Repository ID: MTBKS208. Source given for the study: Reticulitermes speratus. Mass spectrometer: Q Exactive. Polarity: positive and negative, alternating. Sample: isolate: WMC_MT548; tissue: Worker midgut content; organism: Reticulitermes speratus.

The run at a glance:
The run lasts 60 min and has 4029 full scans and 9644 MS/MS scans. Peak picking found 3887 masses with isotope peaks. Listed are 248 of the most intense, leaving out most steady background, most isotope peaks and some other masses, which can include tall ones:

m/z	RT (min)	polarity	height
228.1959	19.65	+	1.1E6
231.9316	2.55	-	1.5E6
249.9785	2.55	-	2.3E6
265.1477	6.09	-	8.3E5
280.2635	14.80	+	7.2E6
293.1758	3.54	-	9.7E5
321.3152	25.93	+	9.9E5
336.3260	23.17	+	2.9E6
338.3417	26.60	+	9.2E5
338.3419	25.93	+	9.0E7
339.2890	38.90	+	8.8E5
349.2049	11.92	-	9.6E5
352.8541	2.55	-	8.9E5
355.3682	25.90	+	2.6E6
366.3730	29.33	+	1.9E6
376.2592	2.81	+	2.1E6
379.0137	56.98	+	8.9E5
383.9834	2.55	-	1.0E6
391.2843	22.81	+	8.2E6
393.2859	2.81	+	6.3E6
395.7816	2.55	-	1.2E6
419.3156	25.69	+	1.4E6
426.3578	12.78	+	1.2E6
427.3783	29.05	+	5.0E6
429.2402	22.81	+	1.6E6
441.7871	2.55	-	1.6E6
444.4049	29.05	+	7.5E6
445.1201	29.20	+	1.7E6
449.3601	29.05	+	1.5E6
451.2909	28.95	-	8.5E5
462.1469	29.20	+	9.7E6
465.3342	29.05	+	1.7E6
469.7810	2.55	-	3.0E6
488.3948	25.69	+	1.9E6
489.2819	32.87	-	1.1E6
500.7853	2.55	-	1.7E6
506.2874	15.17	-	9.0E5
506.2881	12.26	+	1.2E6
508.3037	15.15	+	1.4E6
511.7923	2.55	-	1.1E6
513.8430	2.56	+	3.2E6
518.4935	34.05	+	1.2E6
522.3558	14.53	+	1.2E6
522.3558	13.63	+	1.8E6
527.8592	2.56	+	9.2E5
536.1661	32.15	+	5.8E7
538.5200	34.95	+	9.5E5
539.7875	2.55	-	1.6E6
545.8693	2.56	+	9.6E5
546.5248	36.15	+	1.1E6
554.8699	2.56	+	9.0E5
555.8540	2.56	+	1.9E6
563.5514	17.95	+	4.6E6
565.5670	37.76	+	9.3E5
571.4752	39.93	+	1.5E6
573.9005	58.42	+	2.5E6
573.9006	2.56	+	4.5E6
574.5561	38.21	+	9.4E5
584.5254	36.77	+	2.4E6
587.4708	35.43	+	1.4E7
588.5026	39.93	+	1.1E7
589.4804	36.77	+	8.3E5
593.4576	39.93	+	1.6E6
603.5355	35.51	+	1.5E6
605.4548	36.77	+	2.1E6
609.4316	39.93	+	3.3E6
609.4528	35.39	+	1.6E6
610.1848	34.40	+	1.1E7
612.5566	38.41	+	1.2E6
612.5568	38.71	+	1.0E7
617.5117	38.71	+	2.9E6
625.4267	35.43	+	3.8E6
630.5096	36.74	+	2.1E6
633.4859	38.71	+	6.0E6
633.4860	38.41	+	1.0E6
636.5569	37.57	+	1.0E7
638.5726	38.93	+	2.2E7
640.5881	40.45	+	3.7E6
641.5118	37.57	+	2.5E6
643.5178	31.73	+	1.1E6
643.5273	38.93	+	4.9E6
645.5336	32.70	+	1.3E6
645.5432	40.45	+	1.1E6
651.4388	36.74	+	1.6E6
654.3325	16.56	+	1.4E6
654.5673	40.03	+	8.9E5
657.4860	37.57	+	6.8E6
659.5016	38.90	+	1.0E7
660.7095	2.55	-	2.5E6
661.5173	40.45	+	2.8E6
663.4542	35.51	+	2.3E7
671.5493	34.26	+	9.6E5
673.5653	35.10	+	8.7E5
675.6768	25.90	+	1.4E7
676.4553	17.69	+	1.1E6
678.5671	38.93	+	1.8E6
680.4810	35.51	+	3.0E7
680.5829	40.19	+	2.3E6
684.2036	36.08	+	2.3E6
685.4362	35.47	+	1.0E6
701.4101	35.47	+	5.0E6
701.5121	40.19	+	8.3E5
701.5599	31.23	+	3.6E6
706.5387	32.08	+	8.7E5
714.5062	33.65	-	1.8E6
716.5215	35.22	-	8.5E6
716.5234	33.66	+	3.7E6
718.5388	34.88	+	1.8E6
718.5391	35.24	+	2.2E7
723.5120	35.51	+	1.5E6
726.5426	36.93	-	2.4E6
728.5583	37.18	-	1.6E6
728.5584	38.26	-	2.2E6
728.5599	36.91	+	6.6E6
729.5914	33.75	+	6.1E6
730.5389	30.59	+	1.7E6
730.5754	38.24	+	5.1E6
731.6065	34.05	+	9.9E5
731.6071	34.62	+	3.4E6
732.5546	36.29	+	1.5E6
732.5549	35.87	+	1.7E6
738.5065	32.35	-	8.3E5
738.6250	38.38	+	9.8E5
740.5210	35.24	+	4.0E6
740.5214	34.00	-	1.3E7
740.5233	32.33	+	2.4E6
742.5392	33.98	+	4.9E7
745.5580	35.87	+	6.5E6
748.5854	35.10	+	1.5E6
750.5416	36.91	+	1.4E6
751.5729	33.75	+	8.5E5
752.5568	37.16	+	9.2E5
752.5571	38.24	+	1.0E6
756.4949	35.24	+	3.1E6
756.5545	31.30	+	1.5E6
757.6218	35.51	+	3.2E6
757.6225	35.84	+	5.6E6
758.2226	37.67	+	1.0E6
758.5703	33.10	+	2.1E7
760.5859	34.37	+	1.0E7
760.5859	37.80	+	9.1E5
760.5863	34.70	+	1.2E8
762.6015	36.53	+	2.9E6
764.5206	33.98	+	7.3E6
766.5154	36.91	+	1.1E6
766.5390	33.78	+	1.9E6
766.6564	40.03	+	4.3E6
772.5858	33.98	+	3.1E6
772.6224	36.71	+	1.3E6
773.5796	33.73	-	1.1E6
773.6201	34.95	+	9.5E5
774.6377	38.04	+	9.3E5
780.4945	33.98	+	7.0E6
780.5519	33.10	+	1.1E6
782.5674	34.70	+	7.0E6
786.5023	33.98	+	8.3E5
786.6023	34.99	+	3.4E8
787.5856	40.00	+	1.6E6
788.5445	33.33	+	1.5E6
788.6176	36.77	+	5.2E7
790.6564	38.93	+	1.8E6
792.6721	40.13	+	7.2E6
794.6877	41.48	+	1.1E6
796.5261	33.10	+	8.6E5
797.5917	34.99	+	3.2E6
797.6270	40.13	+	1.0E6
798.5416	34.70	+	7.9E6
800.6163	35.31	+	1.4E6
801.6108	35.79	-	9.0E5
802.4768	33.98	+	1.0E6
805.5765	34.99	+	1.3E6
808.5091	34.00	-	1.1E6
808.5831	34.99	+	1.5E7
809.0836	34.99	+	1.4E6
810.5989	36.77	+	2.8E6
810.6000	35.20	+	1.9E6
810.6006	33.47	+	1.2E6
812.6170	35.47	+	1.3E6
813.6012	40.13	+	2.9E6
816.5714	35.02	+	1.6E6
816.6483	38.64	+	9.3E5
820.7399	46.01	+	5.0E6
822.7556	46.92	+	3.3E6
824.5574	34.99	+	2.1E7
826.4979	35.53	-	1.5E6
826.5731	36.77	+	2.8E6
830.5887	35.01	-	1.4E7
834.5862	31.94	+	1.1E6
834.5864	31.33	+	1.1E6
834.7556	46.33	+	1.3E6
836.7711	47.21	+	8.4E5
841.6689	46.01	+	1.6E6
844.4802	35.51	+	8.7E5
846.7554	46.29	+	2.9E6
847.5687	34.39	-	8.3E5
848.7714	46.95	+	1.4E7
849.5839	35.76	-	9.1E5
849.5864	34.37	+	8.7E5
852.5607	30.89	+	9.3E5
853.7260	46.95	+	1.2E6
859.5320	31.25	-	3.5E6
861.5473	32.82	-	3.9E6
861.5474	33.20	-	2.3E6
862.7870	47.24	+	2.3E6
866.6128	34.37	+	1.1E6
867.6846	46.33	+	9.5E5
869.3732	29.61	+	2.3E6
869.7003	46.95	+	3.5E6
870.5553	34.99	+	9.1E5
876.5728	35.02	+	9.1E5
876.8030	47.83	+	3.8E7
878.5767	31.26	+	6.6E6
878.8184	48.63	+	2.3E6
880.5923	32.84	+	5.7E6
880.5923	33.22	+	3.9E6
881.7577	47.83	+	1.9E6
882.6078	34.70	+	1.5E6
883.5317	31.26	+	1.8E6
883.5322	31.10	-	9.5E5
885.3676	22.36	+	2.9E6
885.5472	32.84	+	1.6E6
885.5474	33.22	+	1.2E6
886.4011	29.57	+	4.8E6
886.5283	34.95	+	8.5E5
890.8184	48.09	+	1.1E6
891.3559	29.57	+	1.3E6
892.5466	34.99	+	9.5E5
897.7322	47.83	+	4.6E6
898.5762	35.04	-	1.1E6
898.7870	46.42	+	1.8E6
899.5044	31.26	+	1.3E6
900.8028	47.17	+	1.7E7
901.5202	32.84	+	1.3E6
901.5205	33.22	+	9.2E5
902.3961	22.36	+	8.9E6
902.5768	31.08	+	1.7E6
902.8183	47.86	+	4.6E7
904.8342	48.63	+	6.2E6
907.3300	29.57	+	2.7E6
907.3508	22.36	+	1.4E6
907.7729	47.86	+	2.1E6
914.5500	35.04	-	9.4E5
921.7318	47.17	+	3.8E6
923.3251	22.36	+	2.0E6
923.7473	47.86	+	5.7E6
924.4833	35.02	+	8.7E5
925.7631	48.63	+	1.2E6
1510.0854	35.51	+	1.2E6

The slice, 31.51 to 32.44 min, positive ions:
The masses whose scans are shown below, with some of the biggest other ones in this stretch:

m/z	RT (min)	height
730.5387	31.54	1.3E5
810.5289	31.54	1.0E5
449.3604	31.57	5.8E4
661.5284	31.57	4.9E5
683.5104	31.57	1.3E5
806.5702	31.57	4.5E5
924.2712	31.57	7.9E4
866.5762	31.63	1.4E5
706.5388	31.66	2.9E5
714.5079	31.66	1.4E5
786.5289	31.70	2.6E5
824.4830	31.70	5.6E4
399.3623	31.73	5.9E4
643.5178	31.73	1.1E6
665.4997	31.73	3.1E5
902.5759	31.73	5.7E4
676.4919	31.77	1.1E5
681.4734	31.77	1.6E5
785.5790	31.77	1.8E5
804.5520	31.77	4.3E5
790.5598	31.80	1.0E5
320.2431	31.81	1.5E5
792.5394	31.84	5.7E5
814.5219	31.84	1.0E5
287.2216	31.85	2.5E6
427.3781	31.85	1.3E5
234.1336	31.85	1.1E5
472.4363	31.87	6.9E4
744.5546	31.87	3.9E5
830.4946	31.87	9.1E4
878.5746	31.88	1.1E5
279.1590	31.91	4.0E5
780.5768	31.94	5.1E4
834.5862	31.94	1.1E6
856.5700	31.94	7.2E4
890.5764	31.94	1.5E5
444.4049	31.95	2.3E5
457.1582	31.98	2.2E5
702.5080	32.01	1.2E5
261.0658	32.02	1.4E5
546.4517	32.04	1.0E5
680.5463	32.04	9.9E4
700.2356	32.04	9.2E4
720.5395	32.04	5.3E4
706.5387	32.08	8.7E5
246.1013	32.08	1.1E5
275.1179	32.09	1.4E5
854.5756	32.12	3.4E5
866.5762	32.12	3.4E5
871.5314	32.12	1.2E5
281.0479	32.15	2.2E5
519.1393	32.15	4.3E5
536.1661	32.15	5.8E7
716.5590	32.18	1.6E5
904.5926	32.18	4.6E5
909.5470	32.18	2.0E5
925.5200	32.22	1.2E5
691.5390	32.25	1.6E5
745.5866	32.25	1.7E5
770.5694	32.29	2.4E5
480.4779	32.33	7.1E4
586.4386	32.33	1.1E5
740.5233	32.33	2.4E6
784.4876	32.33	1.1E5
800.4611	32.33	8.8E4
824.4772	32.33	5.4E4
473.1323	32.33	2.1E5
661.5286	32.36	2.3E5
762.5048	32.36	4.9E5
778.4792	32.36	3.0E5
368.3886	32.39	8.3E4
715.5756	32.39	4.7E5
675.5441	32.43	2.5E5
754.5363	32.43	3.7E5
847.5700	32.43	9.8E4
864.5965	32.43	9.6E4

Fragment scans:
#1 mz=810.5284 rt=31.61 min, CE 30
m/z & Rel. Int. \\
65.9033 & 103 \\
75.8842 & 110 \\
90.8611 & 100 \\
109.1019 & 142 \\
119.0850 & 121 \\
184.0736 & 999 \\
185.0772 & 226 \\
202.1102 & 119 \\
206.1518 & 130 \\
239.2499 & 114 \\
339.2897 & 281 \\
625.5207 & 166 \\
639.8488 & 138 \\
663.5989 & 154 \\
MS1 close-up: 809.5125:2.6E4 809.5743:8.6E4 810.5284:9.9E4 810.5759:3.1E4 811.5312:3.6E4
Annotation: [M+H]+ of PS 38:5, C44H76NO10P.
Peaks:
- 109.1019 = C8H13+
- 119.0850 = C9H11+
- 184.0736 = C5H15NO4P+
- 339.2897 = C21H39O3+
- 625.5207 = C41H69O4+ (C3H8NO6P lost)

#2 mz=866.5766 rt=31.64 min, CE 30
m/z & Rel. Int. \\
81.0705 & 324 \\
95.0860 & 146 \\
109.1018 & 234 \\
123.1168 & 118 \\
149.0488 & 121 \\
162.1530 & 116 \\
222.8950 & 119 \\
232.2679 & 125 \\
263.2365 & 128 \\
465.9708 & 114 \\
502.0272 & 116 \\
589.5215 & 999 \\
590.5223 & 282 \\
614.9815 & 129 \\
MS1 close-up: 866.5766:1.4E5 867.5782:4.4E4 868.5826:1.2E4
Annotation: Fragments are those of a phosphatidylinositol. Mass fits PI 35:2, C44H81O13P, as [M+NH4]+. Only the total of carbons and double bonds is known.
Peaks:
- 81.0705 = C6H9+
- 95.0860 = C7H11+
- 109.1018 = C8H13+
- 123.1168 = C9H15+
- 589.5215 = C38H69O4+

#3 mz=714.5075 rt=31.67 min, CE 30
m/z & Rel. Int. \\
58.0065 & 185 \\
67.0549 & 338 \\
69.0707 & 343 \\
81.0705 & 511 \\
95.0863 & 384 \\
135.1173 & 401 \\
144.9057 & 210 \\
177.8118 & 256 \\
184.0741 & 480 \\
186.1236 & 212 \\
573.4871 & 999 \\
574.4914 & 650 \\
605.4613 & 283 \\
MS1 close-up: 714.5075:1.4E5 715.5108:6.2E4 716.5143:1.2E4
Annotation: Composition C39H73NO8P+; not identified further.

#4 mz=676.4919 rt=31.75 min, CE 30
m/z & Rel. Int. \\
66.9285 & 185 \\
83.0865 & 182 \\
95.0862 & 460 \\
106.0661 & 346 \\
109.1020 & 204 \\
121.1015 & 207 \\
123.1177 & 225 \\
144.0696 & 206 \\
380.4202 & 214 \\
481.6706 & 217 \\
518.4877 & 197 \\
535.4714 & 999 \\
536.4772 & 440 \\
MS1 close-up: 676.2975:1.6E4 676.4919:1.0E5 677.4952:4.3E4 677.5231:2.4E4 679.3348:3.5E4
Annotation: Level 3: PE 31:1 | C36H70NO8P | [M+H]+. Sum composition; the individual chains are not resolved.
Peaks:
- 83.0865 = C6H11+
- 95.0862 = C7H11+
- 106.0661 = C7H8N+
- 109.1020 = C8H13+
- 121.1015 = C9H13+
- 123.1177 = C9H15+

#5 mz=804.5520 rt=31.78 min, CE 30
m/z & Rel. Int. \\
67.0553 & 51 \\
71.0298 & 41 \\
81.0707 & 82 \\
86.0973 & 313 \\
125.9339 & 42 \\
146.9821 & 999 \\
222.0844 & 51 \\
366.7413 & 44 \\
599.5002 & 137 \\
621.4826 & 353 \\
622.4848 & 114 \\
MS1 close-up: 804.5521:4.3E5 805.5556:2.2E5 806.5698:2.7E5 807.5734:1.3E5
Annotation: A weak lead: PC 36:4, C44H80NO8P, [M+Na]+.
Peaks:
- 67.0553 = C5H7+
- 81.0707 = C6H9+
- 86.0973 = C5H12N+
- 146.9821 = C2H5NaO4P+

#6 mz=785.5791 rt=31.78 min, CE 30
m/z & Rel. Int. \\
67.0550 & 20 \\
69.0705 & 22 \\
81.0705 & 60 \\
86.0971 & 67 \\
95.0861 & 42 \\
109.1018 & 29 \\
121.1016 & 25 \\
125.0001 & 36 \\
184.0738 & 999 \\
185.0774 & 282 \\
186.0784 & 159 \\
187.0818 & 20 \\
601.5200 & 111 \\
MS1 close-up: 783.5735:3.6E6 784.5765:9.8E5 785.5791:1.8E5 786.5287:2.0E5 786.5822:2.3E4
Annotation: No formula scored well. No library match.

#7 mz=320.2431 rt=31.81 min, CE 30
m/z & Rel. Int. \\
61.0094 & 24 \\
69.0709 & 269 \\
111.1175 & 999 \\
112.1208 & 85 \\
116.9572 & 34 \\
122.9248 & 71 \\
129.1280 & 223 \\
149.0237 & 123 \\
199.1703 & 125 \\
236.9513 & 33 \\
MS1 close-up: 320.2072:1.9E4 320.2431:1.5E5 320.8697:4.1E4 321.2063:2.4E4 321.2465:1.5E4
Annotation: Likely formula C16H30O5 ([M+NH4]+, ion C16H34NO5+).
Peaks:
- 69.0709 = C5H9+
- 111.1175 = C8H15+
- 129.1280 = C8H17O+ (C8H17NO4 lost)
- 199.1703 = C12H23O2+ (C4H11NO3 lost)

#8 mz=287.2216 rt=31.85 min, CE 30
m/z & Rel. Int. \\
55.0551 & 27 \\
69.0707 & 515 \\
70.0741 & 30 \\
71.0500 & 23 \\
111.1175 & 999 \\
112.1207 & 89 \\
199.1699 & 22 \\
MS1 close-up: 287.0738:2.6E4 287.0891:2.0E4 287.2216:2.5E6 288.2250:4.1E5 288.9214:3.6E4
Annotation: Level 2: 2,2,4-Trimethyl-1,3-pentadienol diisobutyrate | C16H30O4 | [M+H]+ | CC(C)C(=O)OCC(C)(C)C(OC(=O)C(C)C)C(C)C Regioisomers cannot be ruled out by MS2. (Organic acids and derivatives > Carboxylic acids and derivatives).
Peaks:
- 55.0551 = C4H7+
- 69.0707 = C5H9+
- 71.0500 = C4H7O+ (*C(=O)C(C)C)
- 111.1175 = C8H15+ (C8H16O4 lost)

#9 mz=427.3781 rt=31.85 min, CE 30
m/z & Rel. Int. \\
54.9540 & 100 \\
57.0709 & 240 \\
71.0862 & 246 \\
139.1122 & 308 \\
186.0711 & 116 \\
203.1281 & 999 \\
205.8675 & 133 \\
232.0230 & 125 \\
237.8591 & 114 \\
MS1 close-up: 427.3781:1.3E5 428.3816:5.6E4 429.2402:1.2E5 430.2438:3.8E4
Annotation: Ranked ion formulas (unconfirmed): C26H51O4+ 0.56. If right, neutral C26H50O4, [M+H]+. Under C26H51O4+: peaks explained: 203.1281 C10H19O4+, 139.1122 C9H15O+, 71.0862 C5H11+, 57.0709 C4H9+. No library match.

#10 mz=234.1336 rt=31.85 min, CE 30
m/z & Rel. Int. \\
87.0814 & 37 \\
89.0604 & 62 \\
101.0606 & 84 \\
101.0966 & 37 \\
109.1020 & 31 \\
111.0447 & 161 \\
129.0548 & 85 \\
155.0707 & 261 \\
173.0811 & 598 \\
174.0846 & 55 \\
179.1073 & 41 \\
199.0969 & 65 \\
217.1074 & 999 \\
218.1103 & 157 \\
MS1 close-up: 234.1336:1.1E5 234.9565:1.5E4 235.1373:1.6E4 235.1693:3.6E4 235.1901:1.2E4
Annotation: Composition C10H20NO5+; not identified further.
Peaks:
- 89.0604 = C4H9O2+ (C6H11NO3 lost)
- 101.0606 = C5H9O2+ (C5H11NO3 lost)
- 111.0447 = C6H7O2+
- 129.0548 = C6H9O3+ (C4H11NO2 lost)
- 155.0707 = C8H11O3+
- 173.0811 = C8H13O4+ (C2H7NO lost)
- 199.0969 = C10H15O4+ (H2O + NH3 lost)
- 217.1074 = C10H17O5+ (NH3 lost)

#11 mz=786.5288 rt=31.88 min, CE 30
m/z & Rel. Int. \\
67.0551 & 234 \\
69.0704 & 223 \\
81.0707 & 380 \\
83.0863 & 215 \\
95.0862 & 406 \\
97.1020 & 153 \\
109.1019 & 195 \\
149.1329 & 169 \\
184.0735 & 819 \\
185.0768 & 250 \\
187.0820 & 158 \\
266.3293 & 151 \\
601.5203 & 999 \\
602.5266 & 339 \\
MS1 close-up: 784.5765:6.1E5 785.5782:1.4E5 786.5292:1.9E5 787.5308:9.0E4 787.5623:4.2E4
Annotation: Fragments are those of a phosphatidylserine. Mass fits PS 36:3, C42H76NO10P, as [M+H]+.
Peaks:
- 67.0551 = C5H7+
- 69.0704 = C5H9+
- 81.0707 = C6H9+
- 83.0863 = C6H11+
- 95.0862 = C7H11+
- 97.1020 = C7H13+
- 109.1019 = C8H13+
- 149.1329 = C11H17+
- 601.5203 = C39H69O4+ (C3H8NO6P lost)

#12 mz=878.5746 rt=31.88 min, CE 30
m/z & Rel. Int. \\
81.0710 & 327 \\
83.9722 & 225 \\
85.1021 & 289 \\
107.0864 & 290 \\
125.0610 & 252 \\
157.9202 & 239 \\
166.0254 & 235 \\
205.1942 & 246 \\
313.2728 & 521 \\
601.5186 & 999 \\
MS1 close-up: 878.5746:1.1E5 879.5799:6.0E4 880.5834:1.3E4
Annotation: Precursor ion composition C45H85NO13P+; no structure assigned.
Peaks:
- 81.0710 = C6H9+
- 85.1021 = C6H13+
- 107.0864 = C8H11+
- 125.0610 = C7H9O2+

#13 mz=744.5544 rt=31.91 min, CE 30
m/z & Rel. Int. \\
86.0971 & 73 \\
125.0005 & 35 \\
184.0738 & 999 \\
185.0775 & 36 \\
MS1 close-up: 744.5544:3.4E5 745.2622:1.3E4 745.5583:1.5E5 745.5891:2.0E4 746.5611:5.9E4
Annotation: Composition C41H79NO8P+; not identified further. Likely class: Glycerophospholipids.
Peaks:
- 86.0971 = C5H12N+
- 184.0738 = C5H15NO4P+

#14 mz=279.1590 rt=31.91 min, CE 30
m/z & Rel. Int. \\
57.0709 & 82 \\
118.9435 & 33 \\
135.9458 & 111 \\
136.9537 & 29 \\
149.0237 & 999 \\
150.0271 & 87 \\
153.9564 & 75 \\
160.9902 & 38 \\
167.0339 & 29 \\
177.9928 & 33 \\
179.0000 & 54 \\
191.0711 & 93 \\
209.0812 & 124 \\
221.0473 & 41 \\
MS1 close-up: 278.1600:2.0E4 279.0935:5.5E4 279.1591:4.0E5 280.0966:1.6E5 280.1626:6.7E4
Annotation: Likely formula C16H22O4 ([M+H]+, ion C16H23O4+). Likely class: Benzene and substituted derivatives.
Peaks:
- 57.0709 = C4H9+
- 149.0237 = C8H5O3+ (C8H18O lost)
- 191.0711 = C11H11O3+ (C5H12O lost)
- 209.0812 = C11H13O4+ (C5H10 lost)

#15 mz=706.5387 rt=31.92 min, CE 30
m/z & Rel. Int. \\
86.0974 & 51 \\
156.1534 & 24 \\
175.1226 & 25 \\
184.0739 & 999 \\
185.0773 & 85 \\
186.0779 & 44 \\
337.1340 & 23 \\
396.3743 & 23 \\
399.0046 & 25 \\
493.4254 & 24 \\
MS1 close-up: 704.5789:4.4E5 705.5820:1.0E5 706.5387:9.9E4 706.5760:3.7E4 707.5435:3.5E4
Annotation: PC 30:0, C38H76NO8P, [M+H]+; phosphatidylcholine by its class-specific fragments. Sum composition; the individual chains are not resolved.
Peaks:
- 86.0974 = C5H12N+
- 184.0739 = C5H15NO4P+

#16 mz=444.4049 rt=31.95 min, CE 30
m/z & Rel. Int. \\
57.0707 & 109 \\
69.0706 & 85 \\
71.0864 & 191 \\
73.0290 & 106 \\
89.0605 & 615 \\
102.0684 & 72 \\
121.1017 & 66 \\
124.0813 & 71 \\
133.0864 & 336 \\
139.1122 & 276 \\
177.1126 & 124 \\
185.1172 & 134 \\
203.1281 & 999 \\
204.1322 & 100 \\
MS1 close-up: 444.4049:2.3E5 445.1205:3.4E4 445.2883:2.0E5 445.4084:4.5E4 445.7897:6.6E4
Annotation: Likely formula C26H50O4 ([M+NH4]+, ion C26H54NO4+). Likely class: Fatty Acyls.
Peaks:
- 57.0707 = C4H9+
- 69.0706 = C5H9+
- 71.0864 = C5H11+
- 73.0290 = C3H5O2+
- 121.1017 = C9H13+
- 139.1122 = C9H15O+
- 185.1172 = C10H17O3+
- 203.1281 = C10H19O4+
Possible structures for C26H50O4 [M+NH4]+ (probability):
- Dioctyl sebacate, CCCCCCCCOC(=O)CCCCCCCCC(=O)OCCCCCCCC: 0.25
- bis (2ethylhexyl) sebacate, CCCCC(CC)COC(=O)CCCCCCCCC(=O)OCC(CC)CCCC: 0.11
- bis(6-methylheptyl) decanedioate, CC(C)CCCCCOC(=O)CCCCCCCCC(=O)OCCCCCC(C)C: 0.07
- something else: 0.57

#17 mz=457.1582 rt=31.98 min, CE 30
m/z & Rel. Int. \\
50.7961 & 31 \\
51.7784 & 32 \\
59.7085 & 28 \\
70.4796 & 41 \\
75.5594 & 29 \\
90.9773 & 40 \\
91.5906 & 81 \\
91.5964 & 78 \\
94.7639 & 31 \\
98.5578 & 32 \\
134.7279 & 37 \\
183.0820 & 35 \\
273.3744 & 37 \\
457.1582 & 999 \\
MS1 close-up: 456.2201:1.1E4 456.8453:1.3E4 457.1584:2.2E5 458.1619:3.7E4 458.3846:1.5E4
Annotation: Composition C21H26N2NaO8+; not identified further. Another ion of the same compound would help confirm this.

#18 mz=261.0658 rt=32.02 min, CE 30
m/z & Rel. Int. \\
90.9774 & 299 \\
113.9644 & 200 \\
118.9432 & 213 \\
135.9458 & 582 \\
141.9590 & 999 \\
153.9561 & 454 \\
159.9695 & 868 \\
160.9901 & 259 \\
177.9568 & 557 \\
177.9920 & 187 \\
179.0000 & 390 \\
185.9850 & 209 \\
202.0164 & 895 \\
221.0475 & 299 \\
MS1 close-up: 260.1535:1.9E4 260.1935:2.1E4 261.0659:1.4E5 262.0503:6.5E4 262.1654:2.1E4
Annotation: Likely iron adduct ion: FeC9H19NO4+.

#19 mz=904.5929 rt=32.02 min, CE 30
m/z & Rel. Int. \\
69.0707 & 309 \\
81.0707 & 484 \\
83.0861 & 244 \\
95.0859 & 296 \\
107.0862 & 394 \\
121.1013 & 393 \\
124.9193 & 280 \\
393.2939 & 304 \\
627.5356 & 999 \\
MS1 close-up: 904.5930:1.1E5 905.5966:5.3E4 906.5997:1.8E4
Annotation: Composition C47H87NO13P+; not identified further. Likely class: Glycerophospholipids. A better scan would help confirm this.
Peaks:
- 69.0707 = C5H9+
- 81.0707 = C6H9+
- 83.0861 = C6H11+
- 95.0859 = C7H11+
- 107.0862 = C8H11+
- 121.1013 = C9H13+
- 627.5356 = C41H71O4+

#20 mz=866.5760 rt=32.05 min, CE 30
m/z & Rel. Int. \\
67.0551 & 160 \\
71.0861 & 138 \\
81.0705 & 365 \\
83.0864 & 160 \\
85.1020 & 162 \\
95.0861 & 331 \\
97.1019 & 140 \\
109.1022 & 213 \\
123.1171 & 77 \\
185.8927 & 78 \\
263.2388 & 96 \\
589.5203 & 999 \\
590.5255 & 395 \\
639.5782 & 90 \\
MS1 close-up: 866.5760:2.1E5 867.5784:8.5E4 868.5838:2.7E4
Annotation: PI 35:2, C44H81O13P, [M+NH4]+; phosphatidylinositol by its class-specific fragments. Sum composition; the individual chains are not resolved.
Peaks:
- 67.0551 = C5H7+
- 71.0861 = C5H11+
- 81.0705 = C6H9+
- 83.0864 = C6H11+
- 85.1020 = C6H13+
- 95.0861 = C7H11+
- 97.1019 = C7H13+
- 109.1022 = C8H13+
- 123.1171 = C9H15+
- 589.5203 = C38H69O4+

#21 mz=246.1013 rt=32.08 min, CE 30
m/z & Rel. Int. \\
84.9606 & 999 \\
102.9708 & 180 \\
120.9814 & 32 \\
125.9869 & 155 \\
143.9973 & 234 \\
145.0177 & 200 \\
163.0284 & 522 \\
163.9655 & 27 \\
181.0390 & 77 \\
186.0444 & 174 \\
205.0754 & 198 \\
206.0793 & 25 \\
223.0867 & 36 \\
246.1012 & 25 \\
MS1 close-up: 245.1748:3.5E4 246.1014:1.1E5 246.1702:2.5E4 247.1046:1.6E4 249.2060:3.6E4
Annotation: Likely calcium adduct ion: CaC9H20NO4+.

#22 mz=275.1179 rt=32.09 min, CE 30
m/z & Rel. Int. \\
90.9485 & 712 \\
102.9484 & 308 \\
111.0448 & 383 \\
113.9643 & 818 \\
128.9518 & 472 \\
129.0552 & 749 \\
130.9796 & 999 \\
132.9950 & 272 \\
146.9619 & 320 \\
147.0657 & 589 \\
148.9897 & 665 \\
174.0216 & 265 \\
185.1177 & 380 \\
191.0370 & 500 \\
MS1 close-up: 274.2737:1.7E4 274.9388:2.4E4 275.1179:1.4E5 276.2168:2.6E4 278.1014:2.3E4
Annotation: Likely iron adduct ion: FeC11H25NO3+.

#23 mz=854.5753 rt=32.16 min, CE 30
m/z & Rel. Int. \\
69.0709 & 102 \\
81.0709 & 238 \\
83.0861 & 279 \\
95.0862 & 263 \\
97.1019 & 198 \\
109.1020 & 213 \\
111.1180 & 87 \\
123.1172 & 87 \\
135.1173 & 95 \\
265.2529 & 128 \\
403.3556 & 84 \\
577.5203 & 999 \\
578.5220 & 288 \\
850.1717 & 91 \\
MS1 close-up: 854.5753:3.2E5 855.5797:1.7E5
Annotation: PI 34:1, C43H81O13P, [M+NH4]+; phosphatidylinositol by its class-specific fragments.
Peaks:
- 69.0709 = C5H9+
- 81.0709 = C6H9+
- 83.0861 = C6H11+
- 95.0862 = C7H11+
- 97.1019 = C7H13+
- 109.1020 = C8H13+
- 111.1180 = C8H15+
- 123.1172 = C9H15+
- 135.1173 = C10H15+
- 265.2529 = C18H33O+
- 577.5203 = C37H69O4+

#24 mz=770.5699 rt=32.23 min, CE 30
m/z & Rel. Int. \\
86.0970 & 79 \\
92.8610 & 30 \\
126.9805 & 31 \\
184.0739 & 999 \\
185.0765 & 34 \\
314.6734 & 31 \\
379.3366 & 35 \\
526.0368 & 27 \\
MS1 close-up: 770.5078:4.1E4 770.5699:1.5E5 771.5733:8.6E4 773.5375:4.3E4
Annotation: Composition C43H81NO8P+; not identified further. Likely class: Glycerophospholipids.
Peaks:
- 86.0970 = C5H12N+
- 184.0739 = C5H15NO4P+

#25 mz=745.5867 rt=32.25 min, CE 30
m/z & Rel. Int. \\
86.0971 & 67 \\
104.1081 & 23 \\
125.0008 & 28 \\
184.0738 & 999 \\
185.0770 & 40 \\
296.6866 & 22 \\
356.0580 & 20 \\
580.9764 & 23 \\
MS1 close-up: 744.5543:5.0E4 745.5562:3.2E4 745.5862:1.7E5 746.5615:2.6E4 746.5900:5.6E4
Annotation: Likely formula C41H81N2O7P ([M+H]+, ion C41H82N2O7P+).
Peaks:
- 86.0971 = C5H12N+
- 184.0738 = C5H15NO4P+

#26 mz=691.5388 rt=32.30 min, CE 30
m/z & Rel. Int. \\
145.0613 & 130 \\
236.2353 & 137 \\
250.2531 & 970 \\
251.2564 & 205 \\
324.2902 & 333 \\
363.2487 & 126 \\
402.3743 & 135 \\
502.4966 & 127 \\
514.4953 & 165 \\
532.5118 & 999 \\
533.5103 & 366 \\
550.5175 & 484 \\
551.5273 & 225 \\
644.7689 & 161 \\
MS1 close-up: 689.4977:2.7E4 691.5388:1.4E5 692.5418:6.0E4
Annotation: [M+H]+ of PE-Cer 35:1;O3, C37H75N2O7P.
Peaks:
- 145.0613 = C5H9N2O3+
- 250.2531 = C17H32N+
- 324.2902 = C20H38NO2+
- 532.5118 = C35H66NO2+

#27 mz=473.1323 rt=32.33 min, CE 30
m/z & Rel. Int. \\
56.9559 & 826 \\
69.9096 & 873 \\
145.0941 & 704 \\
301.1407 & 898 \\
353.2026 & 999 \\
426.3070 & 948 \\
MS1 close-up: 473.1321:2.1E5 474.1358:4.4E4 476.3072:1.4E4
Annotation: Composition C21H26KN2O8+; not identified further. Another ion of the same compound would help confirm this. Much of the strong signal is not assigned to this ion.

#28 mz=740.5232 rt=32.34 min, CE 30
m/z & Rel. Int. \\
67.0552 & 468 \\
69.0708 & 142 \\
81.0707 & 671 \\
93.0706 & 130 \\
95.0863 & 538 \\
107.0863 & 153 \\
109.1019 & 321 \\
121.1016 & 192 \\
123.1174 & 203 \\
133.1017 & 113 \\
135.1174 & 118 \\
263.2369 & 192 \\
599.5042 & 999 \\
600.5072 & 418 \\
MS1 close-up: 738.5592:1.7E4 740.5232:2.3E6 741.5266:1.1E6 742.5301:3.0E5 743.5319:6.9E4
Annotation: [M+H]+ of PE 36:4, C41H74NO8P (rule-based lipid annotation). Sum composition; the individual chains are not resolved.
Peaks:
- 67.0552 = C5H7+
- 69.0708 = C5H9+
- 81.0707 = C6H9+
- 93.0706 = C7H9+
- 95.0863 = C7H11+
- 107.0863 = C8H11+
- 109.1019 = C8H13+
- 121.1016 = C9H13+
- 123.1174 = C9H15+
- 133.1017 = C10H13+
- 135.1174 = C10H15+
- 263.2369 = C18H31O+
- 599.5042 = C39H67O4+ (C2H8NO4P lost)

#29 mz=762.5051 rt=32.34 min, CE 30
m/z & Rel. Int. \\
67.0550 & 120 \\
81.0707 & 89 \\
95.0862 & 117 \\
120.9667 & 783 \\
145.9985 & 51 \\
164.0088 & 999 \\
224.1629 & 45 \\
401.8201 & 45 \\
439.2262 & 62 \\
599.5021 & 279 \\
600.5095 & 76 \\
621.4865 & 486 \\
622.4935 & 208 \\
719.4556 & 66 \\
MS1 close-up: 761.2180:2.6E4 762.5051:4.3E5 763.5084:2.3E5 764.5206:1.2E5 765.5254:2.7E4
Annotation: Elutes with scan 28, and the two masses fit one molecule, C41H74NO8P, as [M+H]+ there and [M+Na]+ here. That would make the ion C41H74NNaO8P+.
Peaks:
- 67.0550 = C5H7+
- 81.0707 = C6H9+
- 95.0862 = C7H11+
- 145.9985 = C2H6NNaO3P+
- 164.0088 = C2H8NNaO4P+
- 224.1629 = C11H23NNaO2+
- 439.2262 = C23H36O6P+
- 599.5021 = C37H68NaO4+ (C4H6NO4P lost)
- 621.4865 = C39H66NaO4+ (C2H8NO4P lost)
- 622.4935 = C35H70NNaO4P+ (C6H4O4 lost)

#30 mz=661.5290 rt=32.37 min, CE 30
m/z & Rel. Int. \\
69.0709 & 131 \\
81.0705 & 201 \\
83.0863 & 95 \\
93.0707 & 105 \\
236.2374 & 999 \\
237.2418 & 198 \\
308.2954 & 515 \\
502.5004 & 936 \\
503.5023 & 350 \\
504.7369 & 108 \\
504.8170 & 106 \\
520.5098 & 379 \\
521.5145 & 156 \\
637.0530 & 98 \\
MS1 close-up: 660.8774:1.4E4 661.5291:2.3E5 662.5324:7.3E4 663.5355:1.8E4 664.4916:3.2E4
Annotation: Likely the lipid PE-Cer 34:1;O2 (C36H73N2O6P, [M+H]+).
Peaks:
- 69.0709 = C5H9+
- 81.0705 = C6H9+
- 83.0863 = C6H11+
- 93.0707 = C7H9+
- 236.2374 = C16H30N+
- 308.2954 = C20H38NO+
- 502.5004 = C34H64NO+
- 520.5098 = C34H66NO2+ (C2H8NO4P lost)

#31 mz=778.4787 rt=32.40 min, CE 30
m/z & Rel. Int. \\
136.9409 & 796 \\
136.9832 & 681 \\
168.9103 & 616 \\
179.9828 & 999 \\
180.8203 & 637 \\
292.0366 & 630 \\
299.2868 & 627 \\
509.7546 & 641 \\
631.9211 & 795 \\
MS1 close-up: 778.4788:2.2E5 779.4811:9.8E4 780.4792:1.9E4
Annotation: Appears at about the same time as scan 28, and the two masses fit one molecule, C41H74NO8P, as [M+H]+ there and [M+K]+ here. So this ion is probably C41H74KNO8P+.

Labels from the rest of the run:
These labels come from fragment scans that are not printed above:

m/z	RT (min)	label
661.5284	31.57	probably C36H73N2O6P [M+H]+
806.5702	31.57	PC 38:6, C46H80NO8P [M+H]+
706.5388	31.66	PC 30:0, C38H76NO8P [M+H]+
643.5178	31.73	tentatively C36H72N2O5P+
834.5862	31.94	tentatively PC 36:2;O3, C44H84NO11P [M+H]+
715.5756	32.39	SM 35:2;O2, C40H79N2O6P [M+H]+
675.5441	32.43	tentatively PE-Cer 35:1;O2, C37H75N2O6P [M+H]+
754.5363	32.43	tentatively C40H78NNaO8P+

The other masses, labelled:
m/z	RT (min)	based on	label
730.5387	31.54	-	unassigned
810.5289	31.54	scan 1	PS 38:5, C44H76NO10P [M+H]+
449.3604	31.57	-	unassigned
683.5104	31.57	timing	probably [M+Na]+ of the molecule that gives 661.5284 (C36H73N2O6P)
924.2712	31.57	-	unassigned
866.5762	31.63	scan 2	PI 35:2, C44H81O13P [M+NH4]+
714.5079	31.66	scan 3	probably C39H73NO8P+
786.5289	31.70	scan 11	PS 36:3, C42H76NO10P [M+H]+
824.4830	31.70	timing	probably [M+K]+ of the molecule that gives 786.5289 (PS 36:3)
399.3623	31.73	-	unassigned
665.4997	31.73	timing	probably [M+Na]+ of the molecule that gives 643.5178 (tentatively C36H71N2O5P)
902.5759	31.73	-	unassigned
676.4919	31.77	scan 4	PE 31:1, C36H70NO8P [M+H]+
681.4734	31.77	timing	probably [M+K]+ of the molecule that gives 643.5178 (tentatively C36H71N2O5P)
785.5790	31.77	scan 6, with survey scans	probably an isotope peak of 782.5703
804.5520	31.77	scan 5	tentatively PC 36:4, C44H80NO8P [M+Na]+
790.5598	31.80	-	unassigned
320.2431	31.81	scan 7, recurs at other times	probably C16H30O5 [M+NH4]+ (perhaps background, or a peak's tail)
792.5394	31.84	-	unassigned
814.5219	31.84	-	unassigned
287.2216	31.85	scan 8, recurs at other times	putatively 2,2,4-Trimethyl-1,3-pentadienol diisobutyrate, C16H30O4 [M+H]+, usually a lab contaminant (perhaps background, or a peak's tail)
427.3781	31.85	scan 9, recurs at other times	unassigned (perhaps background, or a peak's tail)
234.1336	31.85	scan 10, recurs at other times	C10H20NO5+ (perhaps background, or a peak's tail)
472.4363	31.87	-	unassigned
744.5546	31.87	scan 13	C41H79NO8P+
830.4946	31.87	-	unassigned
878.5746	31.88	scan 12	C45H85NO13P+
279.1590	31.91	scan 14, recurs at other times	probably C16H22O4 [M+H]+ (perhaps background, or a peak's tail)
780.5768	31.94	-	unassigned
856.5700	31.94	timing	probably [M+Na]+ of the molecule that gives 834.5862 (tentatively PC 36:2;O3)
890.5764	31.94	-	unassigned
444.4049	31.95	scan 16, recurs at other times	probably C26H50O4 [M+NH4]+ (perhaps background, or a peak's tail)
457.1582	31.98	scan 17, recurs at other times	probably C21H26N2NaO8+ (perhaps background, or a peak's tail)
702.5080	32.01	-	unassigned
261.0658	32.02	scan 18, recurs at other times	probably an iron adduct ion (perhaps background, or a peak's tail)
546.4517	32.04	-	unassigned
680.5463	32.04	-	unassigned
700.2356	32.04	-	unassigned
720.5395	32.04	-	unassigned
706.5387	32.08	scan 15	PC 30:0, C38H76NO8P [M+H]+
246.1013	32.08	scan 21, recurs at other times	probably a calcium adduct ion (perhaps background, or a peak's tail)
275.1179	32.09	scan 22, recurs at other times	probably an iron adduct ion (perhaps background, or a peak's tail)
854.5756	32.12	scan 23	PI 34:1, C43H81O13P [M+NH4]+
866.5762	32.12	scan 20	PI 35:2, C44H81O13P [M+NH4]+
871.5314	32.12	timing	probably [M+Na]+ of the molecule that gives 866.5762 (PI 35:2)
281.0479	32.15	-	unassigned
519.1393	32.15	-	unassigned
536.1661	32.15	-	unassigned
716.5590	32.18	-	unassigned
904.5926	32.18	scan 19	probably C47H87NO13P+, which with 909.5470 and 925.5200 fits [M+NH4]+ of C47H83O13P
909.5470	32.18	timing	probably [M+Na]+ of the molecule that gives 904.5926 (C47H83O13P)
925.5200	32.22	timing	probably [M+K]+ of the molecule that gives 904.5926 (C47H83O13P)
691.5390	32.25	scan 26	PE-Cer 35:1;O3, C37H75N2O7P [M+H]+
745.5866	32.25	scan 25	probably C41H81N2O7P [M+H]+
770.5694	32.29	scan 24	C43H81NO8P+
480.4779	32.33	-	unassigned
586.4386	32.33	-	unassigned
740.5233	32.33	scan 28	PE 36:4, C41H74NO8P [M+H]+
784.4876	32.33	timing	probably [M+2Na-H]+ of the molecule that gives 740.5233 (PE 36:4)
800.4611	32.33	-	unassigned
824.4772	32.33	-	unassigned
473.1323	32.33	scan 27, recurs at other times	probably C21H26KN2O8+ (the spectrum may be mixed) (perhaps background, or a peak's tail)
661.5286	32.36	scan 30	likely PE-Cer 34:1;O2, C36H73N2O6P [M+H]+
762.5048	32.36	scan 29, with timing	probably [M+Na]+ of the molecule that gives 740.5233 (PE 36:4)
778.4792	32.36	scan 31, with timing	probably [M+K]+ of the molecule that gives 740.5233 (PE 36:4)
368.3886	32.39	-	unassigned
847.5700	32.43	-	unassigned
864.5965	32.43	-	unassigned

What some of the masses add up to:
- At 31.57 min, 2 masses probably come from one molecule, C36H73N2O6P: 661.5284 [M+H]+ and 683.5104 [M+Na]+.
- At 31.70 min, 2 masses probably come from one molecule, PS 36:3 (C42H76NO10P): 786.5289 [M+H]+ and 824.4830 [M+K]+.
- At 31.73 min, 3 masses probably come from one molecule, C36H71N2O5P: 643.5178 [M+H]+, 665.4997 [M+Na]+ and 681.4734 [M+K]+.
- At 31.94 min, 2 masses probably come from one molecule, tentatively PC 36:2;O3 (C44H84NO11P): 834.5862 [M+H]+ and 856.5700 [M+Na]+.
- At 32.12 min, 2 masses probably come from one molecule, PI 35:2 (C44H81O13P): 866.5762 [M+NH4]+ and 871.5314 [M+Na]+.
- At 32.18 min, 3 masses probably come from one molecule, C47H83O13P: 904.5926 [M+NH4]+, 909.5470 [M+Na]+ and 925.5200 [M+K]+.
- At 32.33 min, 4 masses probably come from one molecule, PE 36:4 (C41H74NO8P): 740.5233 [M+H]+, 762.5048 [M+Na]+, 778.4792 [M+K]+ and 784.4876 [M+2Na-H]+.